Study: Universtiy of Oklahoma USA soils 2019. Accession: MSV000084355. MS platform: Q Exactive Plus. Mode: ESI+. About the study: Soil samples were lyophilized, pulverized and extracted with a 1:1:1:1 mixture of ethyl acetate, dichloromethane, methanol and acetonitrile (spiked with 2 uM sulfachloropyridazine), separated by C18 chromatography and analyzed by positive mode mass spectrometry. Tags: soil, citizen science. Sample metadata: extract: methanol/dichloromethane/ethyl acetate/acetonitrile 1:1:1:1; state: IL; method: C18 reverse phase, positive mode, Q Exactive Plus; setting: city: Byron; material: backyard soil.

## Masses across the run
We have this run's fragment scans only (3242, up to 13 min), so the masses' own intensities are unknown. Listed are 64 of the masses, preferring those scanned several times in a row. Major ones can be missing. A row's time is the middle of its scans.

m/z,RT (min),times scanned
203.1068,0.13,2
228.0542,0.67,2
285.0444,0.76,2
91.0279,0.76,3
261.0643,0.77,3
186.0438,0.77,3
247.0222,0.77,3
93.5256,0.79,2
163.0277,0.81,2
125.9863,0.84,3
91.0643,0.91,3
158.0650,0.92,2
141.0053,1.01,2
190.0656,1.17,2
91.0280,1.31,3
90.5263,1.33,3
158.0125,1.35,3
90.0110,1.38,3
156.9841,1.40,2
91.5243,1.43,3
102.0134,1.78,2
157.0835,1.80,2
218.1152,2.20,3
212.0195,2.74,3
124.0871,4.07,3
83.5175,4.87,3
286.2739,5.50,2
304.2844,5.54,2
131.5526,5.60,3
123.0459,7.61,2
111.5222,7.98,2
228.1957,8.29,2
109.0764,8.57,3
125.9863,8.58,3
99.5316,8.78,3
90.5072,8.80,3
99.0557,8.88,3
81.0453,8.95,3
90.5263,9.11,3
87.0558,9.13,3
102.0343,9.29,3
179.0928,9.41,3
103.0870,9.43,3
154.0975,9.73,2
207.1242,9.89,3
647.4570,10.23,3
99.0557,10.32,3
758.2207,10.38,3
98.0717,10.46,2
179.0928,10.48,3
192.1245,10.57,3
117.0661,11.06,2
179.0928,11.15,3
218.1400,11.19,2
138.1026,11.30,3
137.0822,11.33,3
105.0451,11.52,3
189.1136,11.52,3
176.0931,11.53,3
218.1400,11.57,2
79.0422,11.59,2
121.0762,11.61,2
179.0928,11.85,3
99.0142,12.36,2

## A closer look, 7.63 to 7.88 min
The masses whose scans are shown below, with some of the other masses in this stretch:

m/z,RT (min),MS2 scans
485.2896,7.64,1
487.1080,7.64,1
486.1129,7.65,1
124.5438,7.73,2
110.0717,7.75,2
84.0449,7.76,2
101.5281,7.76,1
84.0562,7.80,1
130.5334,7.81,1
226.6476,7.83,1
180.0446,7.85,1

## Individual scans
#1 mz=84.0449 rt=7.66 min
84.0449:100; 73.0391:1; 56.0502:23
Likely formula C4H5NO ([M+H]+, ion C4H6NO+). A better scan would help confirm this. Estimated probability 0.80.
Annotated peaks:
56.0502 C3H6N+
84.0449 C4H6NO+ precursor

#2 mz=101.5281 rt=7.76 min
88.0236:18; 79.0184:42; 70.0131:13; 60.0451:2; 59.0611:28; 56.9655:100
Unknown.

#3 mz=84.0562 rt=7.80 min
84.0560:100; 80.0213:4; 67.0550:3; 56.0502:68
Ion formula probably C3H6N3+. A better scan would help confirm this.

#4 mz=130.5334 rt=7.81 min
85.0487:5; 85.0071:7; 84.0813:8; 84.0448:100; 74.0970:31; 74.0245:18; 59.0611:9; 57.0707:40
No confident match or formula.

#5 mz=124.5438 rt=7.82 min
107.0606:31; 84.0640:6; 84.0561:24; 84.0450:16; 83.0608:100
Unknown.

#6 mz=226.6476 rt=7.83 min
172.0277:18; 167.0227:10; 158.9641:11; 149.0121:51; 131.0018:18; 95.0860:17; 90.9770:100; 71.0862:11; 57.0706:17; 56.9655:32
Unassigned.

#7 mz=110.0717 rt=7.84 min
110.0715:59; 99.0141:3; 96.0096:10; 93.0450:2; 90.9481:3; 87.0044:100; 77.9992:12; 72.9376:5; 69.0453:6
Likely formula C5H7N3 ([M+H]+, ion C5H8N3+). Some main peaks are unassigned, so the spectrum may be mixed.

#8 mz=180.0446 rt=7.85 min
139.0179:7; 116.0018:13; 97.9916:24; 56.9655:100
Probably not a sample metabolite as such: calcium adduct ion, CaC6H10N3O+. Estimated probability 0.90.

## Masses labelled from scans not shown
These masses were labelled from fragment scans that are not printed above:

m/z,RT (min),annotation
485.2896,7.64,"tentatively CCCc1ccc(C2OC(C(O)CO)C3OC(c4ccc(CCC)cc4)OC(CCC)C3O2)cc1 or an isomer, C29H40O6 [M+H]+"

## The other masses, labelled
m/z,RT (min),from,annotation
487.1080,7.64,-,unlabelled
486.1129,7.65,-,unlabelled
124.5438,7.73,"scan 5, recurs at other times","unlabelled (perhaps background, or a peak's tail)"
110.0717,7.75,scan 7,probably C5H7N3 [M+H]+ (the spectrum may be mixed)
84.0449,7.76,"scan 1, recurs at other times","probably C4H5NO [M+H]+ (perhaps background, or a peak's tail)"
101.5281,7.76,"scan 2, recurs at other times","unlabelled (perhaps background, or a peak's tail)"
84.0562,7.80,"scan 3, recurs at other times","tentatively C3H6N3+ (perhaps background, or a peak's tail)"
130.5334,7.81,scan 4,unlabelled
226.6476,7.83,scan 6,unlabelled
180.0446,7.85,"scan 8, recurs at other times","probably a calcium adduct ion (perhaps background, or a peak's tail)"